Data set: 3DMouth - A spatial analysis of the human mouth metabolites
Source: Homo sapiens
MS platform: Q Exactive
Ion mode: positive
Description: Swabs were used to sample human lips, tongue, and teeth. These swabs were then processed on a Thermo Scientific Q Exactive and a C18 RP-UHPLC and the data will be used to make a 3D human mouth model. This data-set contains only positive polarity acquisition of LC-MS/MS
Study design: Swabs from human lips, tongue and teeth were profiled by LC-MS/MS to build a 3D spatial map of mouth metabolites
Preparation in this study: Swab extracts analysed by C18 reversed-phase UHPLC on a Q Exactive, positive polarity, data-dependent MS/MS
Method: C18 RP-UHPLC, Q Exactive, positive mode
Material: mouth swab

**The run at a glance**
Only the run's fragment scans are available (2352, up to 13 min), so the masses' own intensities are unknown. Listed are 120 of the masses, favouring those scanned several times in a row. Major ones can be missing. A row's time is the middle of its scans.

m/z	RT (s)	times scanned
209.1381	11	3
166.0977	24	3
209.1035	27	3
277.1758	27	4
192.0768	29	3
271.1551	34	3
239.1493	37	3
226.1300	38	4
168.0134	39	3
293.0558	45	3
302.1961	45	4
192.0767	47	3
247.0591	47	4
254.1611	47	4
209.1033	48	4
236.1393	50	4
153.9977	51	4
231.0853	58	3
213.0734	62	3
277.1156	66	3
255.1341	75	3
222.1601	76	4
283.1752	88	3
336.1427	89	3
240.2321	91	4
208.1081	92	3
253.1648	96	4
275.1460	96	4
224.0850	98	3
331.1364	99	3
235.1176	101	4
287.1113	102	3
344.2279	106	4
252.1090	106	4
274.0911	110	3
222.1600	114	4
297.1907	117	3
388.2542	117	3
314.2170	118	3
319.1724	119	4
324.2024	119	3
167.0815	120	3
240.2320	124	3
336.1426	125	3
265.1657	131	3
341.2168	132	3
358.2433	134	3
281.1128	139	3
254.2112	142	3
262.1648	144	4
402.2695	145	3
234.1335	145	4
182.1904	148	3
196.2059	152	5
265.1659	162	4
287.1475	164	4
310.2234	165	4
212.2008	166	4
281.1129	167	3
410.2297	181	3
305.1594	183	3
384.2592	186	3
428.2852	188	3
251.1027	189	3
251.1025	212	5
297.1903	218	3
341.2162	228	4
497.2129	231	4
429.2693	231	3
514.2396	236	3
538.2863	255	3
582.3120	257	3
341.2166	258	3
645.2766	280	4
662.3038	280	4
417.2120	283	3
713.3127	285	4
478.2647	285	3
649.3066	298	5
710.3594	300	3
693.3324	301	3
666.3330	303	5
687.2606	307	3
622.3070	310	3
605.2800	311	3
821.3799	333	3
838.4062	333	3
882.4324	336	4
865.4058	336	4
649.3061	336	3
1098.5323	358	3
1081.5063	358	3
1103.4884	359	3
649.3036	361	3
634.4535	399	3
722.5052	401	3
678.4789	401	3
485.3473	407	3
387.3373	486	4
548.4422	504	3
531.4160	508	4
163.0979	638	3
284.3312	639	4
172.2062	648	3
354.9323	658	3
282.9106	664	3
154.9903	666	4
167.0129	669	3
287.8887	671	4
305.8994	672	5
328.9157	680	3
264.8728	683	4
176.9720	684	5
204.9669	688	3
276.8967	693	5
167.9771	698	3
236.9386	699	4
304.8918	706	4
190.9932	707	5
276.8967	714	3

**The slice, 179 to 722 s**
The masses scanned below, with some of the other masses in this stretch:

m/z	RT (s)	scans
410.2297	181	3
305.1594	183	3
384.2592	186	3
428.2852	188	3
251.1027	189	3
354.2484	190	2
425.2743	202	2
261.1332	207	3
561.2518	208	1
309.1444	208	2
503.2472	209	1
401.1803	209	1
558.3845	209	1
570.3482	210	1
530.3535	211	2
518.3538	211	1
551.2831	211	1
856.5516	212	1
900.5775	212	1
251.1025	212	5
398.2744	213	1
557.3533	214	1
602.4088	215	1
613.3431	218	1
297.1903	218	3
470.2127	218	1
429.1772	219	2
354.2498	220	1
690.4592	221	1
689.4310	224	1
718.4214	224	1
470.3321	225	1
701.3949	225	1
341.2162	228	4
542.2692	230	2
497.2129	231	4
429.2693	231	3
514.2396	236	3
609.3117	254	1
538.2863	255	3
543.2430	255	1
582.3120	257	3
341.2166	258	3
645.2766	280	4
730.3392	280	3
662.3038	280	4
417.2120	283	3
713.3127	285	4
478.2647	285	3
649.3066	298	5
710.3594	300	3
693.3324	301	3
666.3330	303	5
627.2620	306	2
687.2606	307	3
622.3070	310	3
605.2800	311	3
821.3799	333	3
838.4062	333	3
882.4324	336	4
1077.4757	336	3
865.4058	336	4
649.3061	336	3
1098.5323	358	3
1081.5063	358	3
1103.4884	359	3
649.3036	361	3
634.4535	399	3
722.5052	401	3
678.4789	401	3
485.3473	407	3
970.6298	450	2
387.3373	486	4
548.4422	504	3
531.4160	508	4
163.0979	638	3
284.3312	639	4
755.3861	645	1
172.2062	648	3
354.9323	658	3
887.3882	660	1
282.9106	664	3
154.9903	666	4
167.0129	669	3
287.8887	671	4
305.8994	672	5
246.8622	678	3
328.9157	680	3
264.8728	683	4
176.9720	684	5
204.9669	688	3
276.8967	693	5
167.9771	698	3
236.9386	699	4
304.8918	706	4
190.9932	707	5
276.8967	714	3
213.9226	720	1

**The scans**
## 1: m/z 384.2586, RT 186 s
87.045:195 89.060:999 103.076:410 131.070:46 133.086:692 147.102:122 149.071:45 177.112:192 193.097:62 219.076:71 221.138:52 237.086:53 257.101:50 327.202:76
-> C17H38NO8+; most likely C17H34O8 as [M+NH4]+. No structure assigned.
Structure candidates for C17H34O8 [M+NH4]+, most likely first: C=C(C)OCCOCCOCCOCCOCCOCCOCCO 0.20; CC1(C)OCCOCCOCCOCCOCCOCCOCCO1 (in silico) 0.15; something else 0.65
Peak formulas, by exact mass: 87.045 = C4H7O2+; 89.060 = C4H9O2+; 103.076 = C5H11O2+; 131.070 = C6H11O3+; 147.102 = C7H15O3+; 177.112 = C8H17O4+; 221.138 = C10H21O5+; 327.202 = C14H31O8+ (C3H7N lost)

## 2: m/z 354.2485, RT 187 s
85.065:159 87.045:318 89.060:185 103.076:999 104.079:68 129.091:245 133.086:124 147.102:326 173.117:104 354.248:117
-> C16H36NO7+; most likely C16H32O7 as [M+NH4]+. No structure assigned. Class: Organooxygen compounds.
Peak formulas, by exact mass: 85.065 = C5H9O+; 87.045 = C4H7O2+; 89.060 = C4H9O2+; 103.076 = C5H11O2+; 129.091 = C7H13O2+; 147.102 = C7H15O3+; 173.117 = C9H17O3+; 354.248 = C16H36NO7+ precursor

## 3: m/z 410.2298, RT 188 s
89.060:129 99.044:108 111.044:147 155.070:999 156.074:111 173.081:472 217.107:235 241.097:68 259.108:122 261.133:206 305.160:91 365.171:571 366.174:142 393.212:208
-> Precursor loses C2H7N to 365.171. By mass alone: 89.060 C4H9O2+. Tentative formulas, best first: C20H32N3O6+, score 0.10.

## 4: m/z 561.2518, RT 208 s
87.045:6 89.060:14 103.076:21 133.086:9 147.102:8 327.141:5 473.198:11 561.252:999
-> C24H42NaO13+; most likely C24H42O13 as [M+Na]+. No structure assigned. This ion alone may not settle the call.
Peak formulas, by exact mass: 87.045 = C4H7O2+; 89.060 = C4H9O2+; 103.076 = C5H11O2+; 147.102 = C7H15O3+; 327.141 = C14H24NaO7+; 561.252 = C24H42NaO13+ precursor

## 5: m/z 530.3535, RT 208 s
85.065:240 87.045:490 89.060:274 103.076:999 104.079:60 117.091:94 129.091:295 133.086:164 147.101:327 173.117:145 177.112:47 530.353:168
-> [M+NH4]+ of C24H48O11; best candidate, uncertain: C=CCOCCOCCOCCOCCOCCOCCOCCOCCOCCOCCOC.
Structure candidates for C24H48O11 [M+NH4]+, most likely first: C=CCOCCOCCOCCOCCOCCOCCOCCOCCOCCOCCOC 0.53; C=COCCCOCCOCCOCCOCCOCCOCCOCCOCCOCCOC 0.03; something else 0.44
Peak formulas, by exact mass: 85.065 = C5H9O+; 87.045 = C4H7O2+; 89.060 = C4H9O2+; 103.076 = C5H11O2+; 117.091 = C6H13O2+; 129.091 = C7H13O2+; 147.101 = C7H15O3+; 173.117 = C9H17O3+; 177.112 = C8H17O4+; 530.353 = C24H52NO11+ precursor

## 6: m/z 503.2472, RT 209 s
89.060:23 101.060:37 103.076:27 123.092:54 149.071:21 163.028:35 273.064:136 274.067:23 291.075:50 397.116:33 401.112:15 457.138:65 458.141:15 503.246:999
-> C22H40NaO11+; most likely C22H40O11 as [M+Na]+. No structure assigned. This ion alone may not settle the call.
Peak formulas, by exact mass: 89.060 = C4H9O2+; 101.060 = C5H9O2+; 103.076 = C5H11O2+; 273.064 = C11H13O8+; 291.075 = C11H15O9+; 503.246 = C22H40NaO11+ precursor

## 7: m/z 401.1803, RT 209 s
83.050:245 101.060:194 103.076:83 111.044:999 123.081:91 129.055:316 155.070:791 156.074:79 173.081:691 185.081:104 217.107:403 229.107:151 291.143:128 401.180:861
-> Reads as magnesium adduct ion (MgC13H33N2O8S+).

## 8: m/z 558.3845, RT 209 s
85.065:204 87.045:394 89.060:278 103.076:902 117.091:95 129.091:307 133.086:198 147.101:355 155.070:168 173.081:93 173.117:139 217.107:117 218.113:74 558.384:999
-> C26H56NO11+; most likely C26H52O11 as [M+NH4]+. No structure assigned. This scan alone may not settle the call.
Structure candidates, most likely first: COCCOCCOCCOCCOCCOCCOCCOCCOCCCCC(=O)OC(C)(C)C as [M+NH4]+ (in silico) 0.06; CCCNCCOCCOCCOCCOCCOCCOCCOCCOCCOCCOCCOC as [M+H]+ 0.05; something else 0.89
Peak formulas, by exact mass: 85.065 = C5H9O+; 87.045 = C4H7O2+; 89.060 = C4H9O2+; 103.076 = C5H11O2+; 117.091 = C6H13O2+; 129.091 = C7H13O2+; 147.101 = C7H15O3+; 173.117 = C9H17O3+; 217.107 = C10H17O5+; 558.384 = C26H56NO11+ precursor

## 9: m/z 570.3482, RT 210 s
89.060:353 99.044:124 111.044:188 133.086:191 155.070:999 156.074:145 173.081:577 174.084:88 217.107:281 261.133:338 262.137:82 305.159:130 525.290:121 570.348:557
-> Precursor loses C2H7N to 525.290. By mass alone: 89.060 C4H9O2+. Often a marker: 89.060 (polyethylene glycol unit); isomers are possible. Tentative formulas, best first: C26H52NO12+, score 0.31.

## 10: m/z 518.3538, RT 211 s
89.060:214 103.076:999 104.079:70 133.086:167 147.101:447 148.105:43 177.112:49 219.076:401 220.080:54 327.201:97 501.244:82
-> Best ion formula, uncertain: C23H52NO11+.
Peak formulas, by exact mass: 89.060 = C4H9O2+; 103.076 = C5H11O2+; 147.101 = C7H15O3+; 177.112 = C8H17O4+; 327.201 = C14H31O8+

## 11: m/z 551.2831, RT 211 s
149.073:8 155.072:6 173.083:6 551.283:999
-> Elutes with scan 5, and the two masses fit one molecule, C24H48O11, as [M+NH4]+ there and [M+K]+ here. So this ion is probably C24H48KO11+.
Peak formulas, by exact mass: 149.073 = C8H14K+; 551.283 = C24H48KO11+ precursor

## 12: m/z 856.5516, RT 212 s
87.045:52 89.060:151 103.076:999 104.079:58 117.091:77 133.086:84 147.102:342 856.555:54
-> [M+NH4]+ of C38H78O19; best candidate, uncertain: COCCOCCOCCOCCOCCOCCOCCOCCOCCOCCOCCOCCOCCOCCOCCOCCOCCOCCOC. Class: Organooxygen compounds.
Structure candidates for C38H78O19 [M+NH4]+, most likely first: COCCOCCOCCOCCOCCOCCOCCOCCOCCOCCOCCOCCOCCOCCOCCOCCOCCOCCOC 0.66; something else 0.34
Peak formulas, by exact mass: 87.045 = C4H7O2+; 89.060 = C4H9O2+; 103.076 = C5H11O2+; 117.091 = C6H13O2+; 147.102 = C7H15O3+; 856.555 = C38H82NO19+ precursor

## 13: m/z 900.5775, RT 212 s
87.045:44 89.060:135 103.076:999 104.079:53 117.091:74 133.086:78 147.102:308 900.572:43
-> C40H86NO20+; most likely C40H82O20 as [M+NH4]+. No structure assigned.
Structure candidates for C40H82O20 [M+NH4]+, most likely first: COCCOCCOCCOCCOCCOCCOCCOCCOCCOCCOCCOCCOCCOCCOCCOCCOCCOCCOCCOC (in silico) 0.17; something else 0.83
Peak formulas, by exact mass: 87.045 = C4H7O2+; 89.060 = C4H9O2+; 103.076 = C5H11O2+; 117.091 = C6H13O2+; 147.102 = C7H15O3+; 900.572 = C40H86NO20+ precursor

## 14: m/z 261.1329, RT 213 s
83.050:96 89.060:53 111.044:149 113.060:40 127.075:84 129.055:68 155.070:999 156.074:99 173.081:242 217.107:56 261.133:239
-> Best ion formula, uncertain: C12H21O6+. May be an in-source fragment.
Peak formulas, by exact mass: 83.050 = C5H7O+; 89.060 = C4H9O2+; 111.044 = C6H7O2+; 113.060 = C6H9O2+; 127.075 = C7H11O2+; 129.055 = C6H9O3+; 217.107 = C10H17O5+ (C2H4O lost); 261.133 = C12H21O6+ precursor

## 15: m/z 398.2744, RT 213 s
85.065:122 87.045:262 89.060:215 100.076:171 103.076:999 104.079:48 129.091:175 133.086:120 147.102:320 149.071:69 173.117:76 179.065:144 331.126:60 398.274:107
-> [M+NH4]+ of C18H36O8; best candidate, uncertain: C=CCOCCOCCOCCOCCOCCOCCOCCOC. Class: Organooxygen compounds.
Structure candidates for C18H36O8 [M+NH4]+, most likely first: C=CCOCCOCCOCCOCCOCCOCCOCCOC 0.67; something else 0.33
Peak formulas, by exact mass: 85.065 = C5H9O+; 87.045 = C4H7O2+; 89.060 = C4H9O2+; 103.076 = C5H11O2+; 129.091 = C7H13O2+; 147.102 = C7H15O3+; 173.117 = C9H17O3+; 398.274 = C18H40NO8+ precursor

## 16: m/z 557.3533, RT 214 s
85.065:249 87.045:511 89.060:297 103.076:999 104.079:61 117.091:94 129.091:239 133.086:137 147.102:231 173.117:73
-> [M+H]+ of C26H52O12; best candidate, uncertain: C=CCOCCOCCOCCOCCOCCOCCOCCOCCOCCOCCOCCOC.
Structure candidates for C26H52O12 [M+H]+, most likely first: C=CCOCCOCCOCCOCCOCCOCCOCCOCCOCCOCCOCCOC 0.61; COCCOCCOCCOCCOCCOCCOCCOCCOCCOCCOC1CCCCO1 0.06; C=COCCCOCCOCCOCCOCCOCCOCCOCCOCCOCCOCCOC 0.03; something else 0.30
Peak formulas, by exact mass: 85.065 = C5H9O+; 87.045 = C4H7O2+; 89.060 = C4H9O2+; 103.076 = C5H11O2+; 117.091 = C6H13O2+; 129.091 = C7H13O2+; 147.102 = C7H15O3+; 173.117 = C9H17O3+

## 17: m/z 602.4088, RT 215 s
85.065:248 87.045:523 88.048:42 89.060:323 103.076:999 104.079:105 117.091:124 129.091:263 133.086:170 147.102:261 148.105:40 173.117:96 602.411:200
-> Best ion formula, uncertain: C28H60NO12+.
Structure candidates for C28H56O12 [M+NH4]+, most likely first: C=CCOCCOCCOCCOCCOCCOCCOCCOCCOCCOCCOCCOC(C)C 0.11; something else 0.89
Peak formulas, by exact mass: 85.065 = C5H9O+; 87.045 = C4H7O2+; 89.060 = C4H9O2+; 103.076 = C5H11O2+; 117.091 = C6H13O2+; 129.091 = C7H13O2+; 147.102 = C7H15O3+; 173.117 = C9H17O3+; 602.411 = C28H60NO12+ precursor

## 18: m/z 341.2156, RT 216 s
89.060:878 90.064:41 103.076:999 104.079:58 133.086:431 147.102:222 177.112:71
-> Tentatively COCCOCCOCCOCCOCCOCCOCCO or a related isomer (C15H32O8, [M+H]+).
Structure candidates for C15H32O8 [M+H]+, most likely first: COCCOCCOCCOCCOCCOCCOCCO 0.50; something else 0.50
Peak formulas, by exact mass: 89.060 = C4H9O2+; 103.076 = C5H11O2+; 147.102 = C7H15O3+; 177.112 = C8H17O4+

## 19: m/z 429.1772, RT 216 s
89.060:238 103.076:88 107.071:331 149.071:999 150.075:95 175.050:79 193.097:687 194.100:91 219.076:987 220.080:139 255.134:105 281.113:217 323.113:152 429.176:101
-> Best ion formula, uncertain: C21H25N4O6+.
Structure candidates for C21H24N4O6 [M+H]+, most likely first: Cc1ccc(NC(=O)Nc2ccc(C)c(NC(=O)OCCOCCO)c2)cc1N=C=O (in silico) 0.14; something else 0.86
Peak formulas, by exact mass: 103.076 = C5H11O2+; 107.071 = C4H11O3+; 149.071 = C8H9N2O+; 175.050 = C9H7N2O2+; 193.097 = C10H13N2O2+; 219.076 = C11H11N2O3+; 281.113 = C13H17N2O5+; 323.113 = C17H15N4O3+; 429.176 = C21H25N4O6+ precursor

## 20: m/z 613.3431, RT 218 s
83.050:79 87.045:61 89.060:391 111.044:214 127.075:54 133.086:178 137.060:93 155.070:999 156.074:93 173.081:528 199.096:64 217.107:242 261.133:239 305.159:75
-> Best ion formula, uncertain: C28H53O14+.
Peak formulas, by exact mass: 83.050 = C5H7O+; 87.045 = C4H7O2+; 89.060 = C4H9O2+; 111.044 = C6H7O2+; 127.075 = C7H11O2+; 137.060 = C8H9O2+; 199.096 = C10H15O4+; 217.107 = C10H17O5+; 261.133 = C12H21O6+; 305.159 = C14H25O7+

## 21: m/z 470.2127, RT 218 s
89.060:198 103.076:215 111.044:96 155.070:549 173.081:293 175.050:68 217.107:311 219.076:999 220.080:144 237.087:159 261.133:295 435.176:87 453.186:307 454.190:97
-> Precursor loses NH3 to 453.186. By mass alone: 89.060 C4H9O2+. Often a marker: 89.060 (polyethylene glycol unit); isomers are possible. Tentative formulas, best first: C25H32N3O4S+, score 0.45; C19H33N3NaO9+, score 0.14.

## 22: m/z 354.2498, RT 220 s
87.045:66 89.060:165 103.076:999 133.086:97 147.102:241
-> C16H36NO7+; most likely C16H32O7 as [M+NH4]+. No structure assigned. Class: Organooxygen compounds.
Peak formulas, by exact mass: 87.045 = C4H7O2+; 89.060 = C4H9O2+; 103.076 = C5H11O2+; 147.102 = C7H15O3+

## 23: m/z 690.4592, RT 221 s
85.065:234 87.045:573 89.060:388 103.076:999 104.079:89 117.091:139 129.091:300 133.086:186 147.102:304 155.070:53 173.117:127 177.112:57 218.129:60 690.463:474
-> Best ion formula, uncertain: C32H68NO14+.
Peak formulas, by exact mass: 85.065 = C5H9O+; 87.045 = C4H7O2+; 89.060 = C4H9O2+; 103.076 = C5H11O2+; 117.091 = C6H13O2+; 129.091 = C7H13O2+; 147.102 = C7H15O3+; 173.117 = C9H17O3+; 177.112 = C8H17O4+; 690.463 = C32H68NO14+ precursor

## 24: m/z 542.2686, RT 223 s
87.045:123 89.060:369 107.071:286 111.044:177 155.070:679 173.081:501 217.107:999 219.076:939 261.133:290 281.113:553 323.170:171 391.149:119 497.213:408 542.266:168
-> Precursor loses C2H7N to 497.213. By mass alone: 89.060 C4H9O2+, 87.045 C4H7O2+. Often a marker: 89.060 (polyethylene glycol unit); isomers are possible.

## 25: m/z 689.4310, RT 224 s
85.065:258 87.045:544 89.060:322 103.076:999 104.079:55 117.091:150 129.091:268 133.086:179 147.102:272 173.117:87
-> Best ion formula, uncertain: C32H65O15+.
Peak formulas, by exact mass: 85.065 = C5H9O+; 87.045 = C4H7O2+; 89.060 = C4H9O2+; 103.076 = C5H11O2+; 117.091 = C6H13O2+; 129.091 = C7H13O2+; 147.102 = C7H15O3+; 173.117 = C9H17O3+

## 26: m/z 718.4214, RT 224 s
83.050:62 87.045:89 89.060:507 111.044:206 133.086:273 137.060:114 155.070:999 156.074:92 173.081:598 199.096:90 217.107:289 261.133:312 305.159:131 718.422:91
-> C32H64NO16+; most likely C32H60O16 as [M+NH4]+. No structure assigned.
Peak formulas, by exact mass: 83.050 = C5H7O+; 87.045 = C4H7O2+; 89.060 = C4H9O2+; 111.044 = C6H7O2+; 137.060 = C8H9O2+; 199.096 = C10H15O4+; 217.107 = C10H17O5+; 261.133 = C12H21O6+; 305.159 = C14H25O7+; 718.422 = C32H64NO16+ precursor

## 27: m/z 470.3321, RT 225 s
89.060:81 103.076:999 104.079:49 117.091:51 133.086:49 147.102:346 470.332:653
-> Best ion formula, uncertain: C22H48NO9+. This ion alone may not settle the call.
Peak formulas, by exact mass: 89.060 = C4H9O2+; 103.076 = C5H11O2+; 117.091 = C6H13O2+; 147.102 = C7H15O3+; 470.332 = C22H48NO9+ precursor

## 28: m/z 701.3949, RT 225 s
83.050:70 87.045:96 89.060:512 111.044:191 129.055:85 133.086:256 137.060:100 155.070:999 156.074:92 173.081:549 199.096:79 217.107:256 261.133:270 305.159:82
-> Elutes with scan 26, and the two masses fit one molecule, C32H60O16, as [M+NH4]+ there and [M+H]+ here. That would make the ion C32H61O16+.
Peak formulas, by exact mass: 83.050 = C5H7O+; 87.045 = C4H7O2+; 89.060 = C4H9O2+; 111.044 = C6H7O2+; 129.055 = C6H9O3+; 137.060 = C8H9O2+; 199.096 = C10H15O4+; 217.107 = C10H17O5+; 261.133 = C12H21O6+; 305.159 = C14H25O7+

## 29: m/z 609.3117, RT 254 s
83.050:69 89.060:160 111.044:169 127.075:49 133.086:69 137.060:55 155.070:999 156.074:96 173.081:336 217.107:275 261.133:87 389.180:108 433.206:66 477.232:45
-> Best ion formula, uncertain: C28H49O14+.
Peak formulas, by exact mass: 83.050 = C5H7O+; 89.060 = C4H9O2+; 111.044 = C6H7O2+; 127.075 = C7H11O2+; 137.060 = C8H9O2+; 217.107 = C10H17O5+; 261.133 = C12H21O6+; 389.180 = C18H29O9+; 433.206 = C20H33O10+; 477.232 = C22H37O11+

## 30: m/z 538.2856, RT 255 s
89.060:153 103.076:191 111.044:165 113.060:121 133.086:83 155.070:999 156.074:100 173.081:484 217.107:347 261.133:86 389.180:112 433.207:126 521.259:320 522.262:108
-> C24H44NO12+; most likely C24H40O12 as [M+NH4]+. No structure assigned. This scan alone may not settle the call.
Peak formulas, by exact mass: 89.060 = C4H9O2+; 103.076 = C5H11O2+; 111.044 = C6H7O2+; 113.060 = C6H9O2+; 217.107 = C10H17O5+; 261.133 = C12H21O6+; 389.180 = C18H29O9+; 433.207 = C20H33O10+; 521.259 = C24H41O12+ (NH3 lost)

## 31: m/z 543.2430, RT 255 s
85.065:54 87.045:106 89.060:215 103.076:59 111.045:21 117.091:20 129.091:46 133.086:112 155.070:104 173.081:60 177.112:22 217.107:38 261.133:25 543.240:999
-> Appears at about the same time as scan 30, and the two masses fit one molecule, C24H40O12, as [M+NH4]+ there and [M+Na]+ here. The ion is then C24H40NaO12+.
Peak formulas, by exact mass: 85.065 = C5H9O+; 87.045 = C4H7O2+; 89.060 = C4H9O2+; 103.076 = C5H11O2+; 111.045 = C6H7O2+; 117.091 = C6H13O2+; 129.091 = C7H13O2+; 177.112 = C8H17O4+; 543.240 = C24H40NaO12+ precursor

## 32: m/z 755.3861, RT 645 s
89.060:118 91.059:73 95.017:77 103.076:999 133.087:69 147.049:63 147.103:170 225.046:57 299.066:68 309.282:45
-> By mass alone: 89.060 C4H9O2+.

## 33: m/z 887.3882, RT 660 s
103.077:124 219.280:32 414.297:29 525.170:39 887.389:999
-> [2M+Na]+ of C20H32O10; best candidate, uncertain: 1,4,7,14,17,20-hexaoxacyclohexacosane-8,13,21,26-tetrone, O=C1CCCCC(=O)OCCOCCOC(=O)CCCCC(=O)OCCOCCO1. Class: Carboxylic acids and derivatives. This ion alone may not settle the call.
Peak formulas, by exact mass: 103.077 = C5H11O2+; 525.170 = C17H33O18+; 887.389 = C40H64NaO20+ precursor

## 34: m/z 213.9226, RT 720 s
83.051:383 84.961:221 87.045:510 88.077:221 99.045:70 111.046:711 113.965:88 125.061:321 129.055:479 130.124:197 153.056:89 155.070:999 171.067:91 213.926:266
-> Reads as iron adduct ion (FeC5H3N2O2Cl+). This scan alone may not settle the call.

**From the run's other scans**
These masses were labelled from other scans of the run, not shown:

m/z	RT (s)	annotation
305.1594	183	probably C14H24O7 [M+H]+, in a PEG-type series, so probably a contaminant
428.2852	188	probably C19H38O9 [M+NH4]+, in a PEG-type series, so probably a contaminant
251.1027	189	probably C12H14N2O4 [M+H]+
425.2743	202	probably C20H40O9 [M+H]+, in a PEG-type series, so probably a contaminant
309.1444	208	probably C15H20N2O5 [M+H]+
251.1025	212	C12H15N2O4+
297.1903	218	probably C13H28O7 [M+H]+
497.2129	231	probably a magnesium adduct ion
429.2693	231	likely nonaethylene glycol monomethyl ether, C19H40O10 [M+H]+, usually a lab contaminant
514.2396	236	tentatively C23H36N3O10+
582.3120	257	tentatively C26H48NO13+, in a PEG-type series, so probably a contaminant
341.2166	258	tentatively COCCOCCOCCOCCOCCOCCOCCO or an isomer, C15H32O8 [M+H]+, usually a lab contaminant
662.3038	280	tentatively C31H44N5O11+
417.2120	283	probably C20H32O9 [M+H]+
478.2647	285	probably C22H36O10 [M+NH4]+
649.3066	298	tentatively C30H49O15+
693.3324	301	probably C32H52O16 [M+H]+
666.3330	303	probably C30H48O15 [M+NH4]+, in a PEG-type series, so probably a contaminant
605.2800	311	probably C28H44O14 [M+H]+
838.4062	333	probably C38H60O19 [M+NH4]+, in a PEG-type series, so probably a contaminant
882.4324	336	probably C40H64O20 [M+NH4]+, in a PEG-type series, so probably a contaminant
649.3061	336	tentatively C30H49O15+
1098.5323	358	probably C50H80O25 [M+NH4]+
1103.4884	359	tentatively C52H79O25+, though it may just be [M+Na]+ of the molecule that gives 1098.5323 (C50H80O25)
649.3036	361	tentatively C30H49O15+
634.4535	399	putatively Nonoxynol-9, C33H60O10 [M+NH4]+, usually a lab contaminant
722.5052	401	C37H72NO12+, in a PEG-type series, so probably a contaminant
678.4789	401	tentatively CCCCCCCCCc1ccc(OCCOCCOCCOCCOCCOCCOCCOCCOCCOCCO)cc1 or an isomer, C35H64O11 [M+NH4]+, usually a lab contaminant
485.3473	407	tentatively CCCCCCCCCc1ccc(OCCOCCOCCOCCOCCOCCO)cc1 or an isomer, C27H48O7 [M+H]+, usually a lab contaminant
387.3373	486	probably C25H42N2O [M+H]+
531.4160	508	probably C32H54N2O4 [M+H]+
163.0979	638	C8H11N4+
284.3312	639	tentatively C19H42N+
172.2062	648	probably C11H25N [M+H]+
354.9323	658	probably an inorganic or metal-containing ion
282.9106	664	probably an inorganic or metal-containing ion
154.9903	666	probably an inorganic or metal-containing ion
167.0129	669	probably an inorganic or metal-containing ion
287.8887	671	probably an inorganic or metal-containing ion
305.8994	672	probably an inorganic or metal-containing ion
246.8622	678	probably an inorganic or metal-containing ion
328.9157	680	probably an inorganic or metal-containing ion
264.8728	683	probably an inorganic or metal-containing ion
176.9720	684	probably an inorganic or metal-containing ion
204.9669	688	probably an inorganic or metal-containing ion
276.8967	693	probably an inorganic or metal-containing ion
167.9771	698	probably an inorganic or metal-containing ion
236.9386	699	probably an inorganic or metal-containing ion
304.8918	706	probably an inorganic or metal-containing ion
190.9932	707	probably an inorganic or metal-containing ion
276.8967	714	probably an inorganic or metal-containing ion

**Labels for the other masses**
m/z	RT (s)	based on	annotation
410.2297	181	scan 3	unassigned
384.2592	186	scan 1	probably C17H34O8 [M+NH4]+, in a PEG-type series, so probably a contaminant
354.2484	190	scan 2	probably C16H32O7 [M+NH4]+, in a PEG-type series, so probably a contaminant
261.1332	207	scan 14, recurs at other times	tentatively C12H21O6+ (perhaps background, or a peak's tail)
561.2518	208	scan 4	probably C24H42O13 [M+Na]+
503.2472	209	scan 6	probably C22H40O11 [M+Na]+
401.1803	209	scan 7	probably a magnesium adduct ion
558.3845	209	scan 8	probably C26H52O11 [M+NH4]+, in a PEG-type series, so probably a contaminant
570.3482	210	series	likely a PEG-type polymer or detergent, one of a series with steps of C2H4O
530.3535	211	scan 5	tentatively C=CCOCCOCCOCCOCCOCCOCCOCCOCCOCCOCCOC, C24H48O11 [M+NH4]+, usually a lab contaminant
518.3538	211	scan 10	tentatively C23H52NO11+
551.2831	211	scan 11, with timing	probably [M+K]+ of the molecule that gives 530.3535 (tentatively C=CCOCCOCCOCCOCCOCCOCCOCCOCCOCCOCCOC), usually a lab contaminant
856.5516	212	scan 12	tentatively COCCOCCOCCOCCOCCOCCOCCOCCOCCOCCOCCOCCOCCOCCOCCOCCOCCOCCOC, C38H78O19 [M+NH4]+, usually a lab contaminant
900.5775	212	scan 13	probably C40H82O20 [M+NH4]+, in a PEG-type series, so probably a contaminant
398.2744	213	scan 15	tentatively C=CCOCCOCCOCCOCCOCCOCCOCCOC, C18H36O8 [M+NH4]+, usually a lab contaminant
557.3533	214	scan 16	tentatively C=CCOCCOCCOCCOCCOCCOCCOCCOCCOCCOCCOCCOC, C26H52O12 [M+H]+, usually a lab contaminant
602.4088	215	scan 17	tentatively C28H60NO12+, in a PEG-type series, so probably a contaminant
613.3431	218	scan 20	tentatively C28H53O14+, in a PEG-type series, so probably a contaminant
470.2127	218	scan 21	unassigned
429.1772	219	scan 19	tentatively C21H25N4O6+
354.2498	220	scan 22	probably C16H32O7 [M+NH4]+, in a PEG-type series, so probably a contaminant
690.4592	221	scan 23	tentatively C32H68NO14+, in a PEG-type series, so probably a contaminant
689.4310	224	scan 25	tentatively C32H65O15+, in a PEG-type series, so probably a contaminant
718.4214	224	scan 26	probably C32H60O16 [M+NH4]+, in a PEG-type series, so probably a contaminant
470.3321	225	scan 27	tentatively C22H48NO9+, in a PEG-type series, so probably a contaminant
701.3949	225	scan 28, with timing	probably [M+H]+ of the molecule that gives 718.4214 (C32H60O16), in a PEG-type series, so probably a contaminant
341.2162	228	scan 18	tentatively COCCOCCOCCOCCOCCOCCOCCO or an isomer, C15H32O8 [M+H]+, usually a lab contaminant
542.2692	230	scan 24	unassigned
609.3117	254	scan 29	tentatively C28H49O14+, in a PEG-type series, so probably a contaminant
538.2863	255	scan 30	probably C24H40O12 [M+NH4]+, in a PEG-type series, so probably a contaminant
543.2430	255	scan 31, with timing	probably [M+Na]+ of the molecule that gives 538.2863 (C24H40O12), in a PEG-type series, so probably a contaminant
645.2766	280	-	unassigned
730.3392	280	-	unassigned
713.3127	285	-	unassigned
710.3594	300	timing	probably [M+NH4]+ of the molecule that gives 693.3324 (C32H52O16)
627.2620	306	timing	probably [M+Na]+ of the molecule that gives 605.2800 (C28H44O14)
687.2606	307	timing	probably [M+K]+ of the molecule that gives 666.3330 (C30H48O15), in a PEG-type series, so probably a contaminant
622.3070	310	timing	probably [M+NH4]+ of the molecule that gives 605.2800 (C28H44O14)
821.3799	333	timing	probably [M+H]+ of the molecule that gives 838.4062 (C38H60O19), in a PEG-type series, so probably a contaminant
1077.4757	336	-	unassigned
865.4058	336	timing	probably [M+H]+ of the molecule that gives 882.4324 (C40H64O20), in a PEG-type series, so probably a contaminant
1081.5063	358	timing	probably [M+H]+ of the molecule that gives 1098.5323 (C50H80O25)
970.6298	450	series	likely a PEG-type polymer or detergent, one of a series with steps of C2H4O
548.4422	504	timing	probably [M+NH4]+ of the molecule that gives 531.4160 (C32H54N2O4)
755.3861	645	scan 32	unassigned
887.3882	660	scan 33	tentatively 1,4,7,14,17,20-hexaoxacyclohexacosane-8,13,21,26-tetrone, C20H32O10 [2M+Na]+, usually a lab contaminant
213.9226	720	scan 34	probably an iron adduct ion

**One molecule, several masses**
- At 211 s, 2 masses probably come from one molecule, tentatively C=CCOCCOCCOCCOCCOCCOCCOCCOCCOCCOCCOC (C24H48O11), usually a lab contaminant: 530.3535 [M+NH4]+ and 551.2831 [M+K]+.
- At 224 s, 2 masses probably come from one molecule, C32H60O16, in a PEG-type series, so probably a contaminant: 718.4214 [M+NH4]+ and 701.3949 [M+H]+.
- At 255 s, 2 masses probably come from one molecule, C24H40O12, in a PEG-type series, so probably a contaminant: 538.2863 [M+NH4]+ and 543.2430 [M+Na]+.
- At 301 s, 2 masses probably come from one molecule, C32H52O16: 693.3324 [M+H]+ and 710.3594 [M+NH4]+.
- At 303 s, 2 masses probably come from one molecule, C30H48O15, in a PEG-type series, so probably a contaminant: 666.3330 [M+NH4]+ and 687.2606 [M+K]+.
- At 311 s, 3 masses probably come from one molecule, C28H44O14: 605.2800 [M+H]+, 627.2620 [M+Na]+ and 622.3070 [M+NH4]+.
- At 333 s, 2 masses probably come from one molecule, C38H60O19, in a PEG-type series, so probably a contaminant: 838.4062 [M+NH4]+ and 821.3799 [M+H]+.
- At 336 s, 2 masses probably come from one molecule, C40H64O20, in a PEG-type series, so probably a contaminant: 882.4324 [M+NH4]+ and 865.4058 [M+H]+.
- At 358 s, 2 masses probably come from one molecule, C50H80O25: 1098.5323 [M+NH4]+ and 1081.5063 [M+H]+.
- At 508 s, 2 masses probably come from one molecule, C32H54N2O4: 531.4160 [M+H]+ and 548.4422 [M+NH4]+.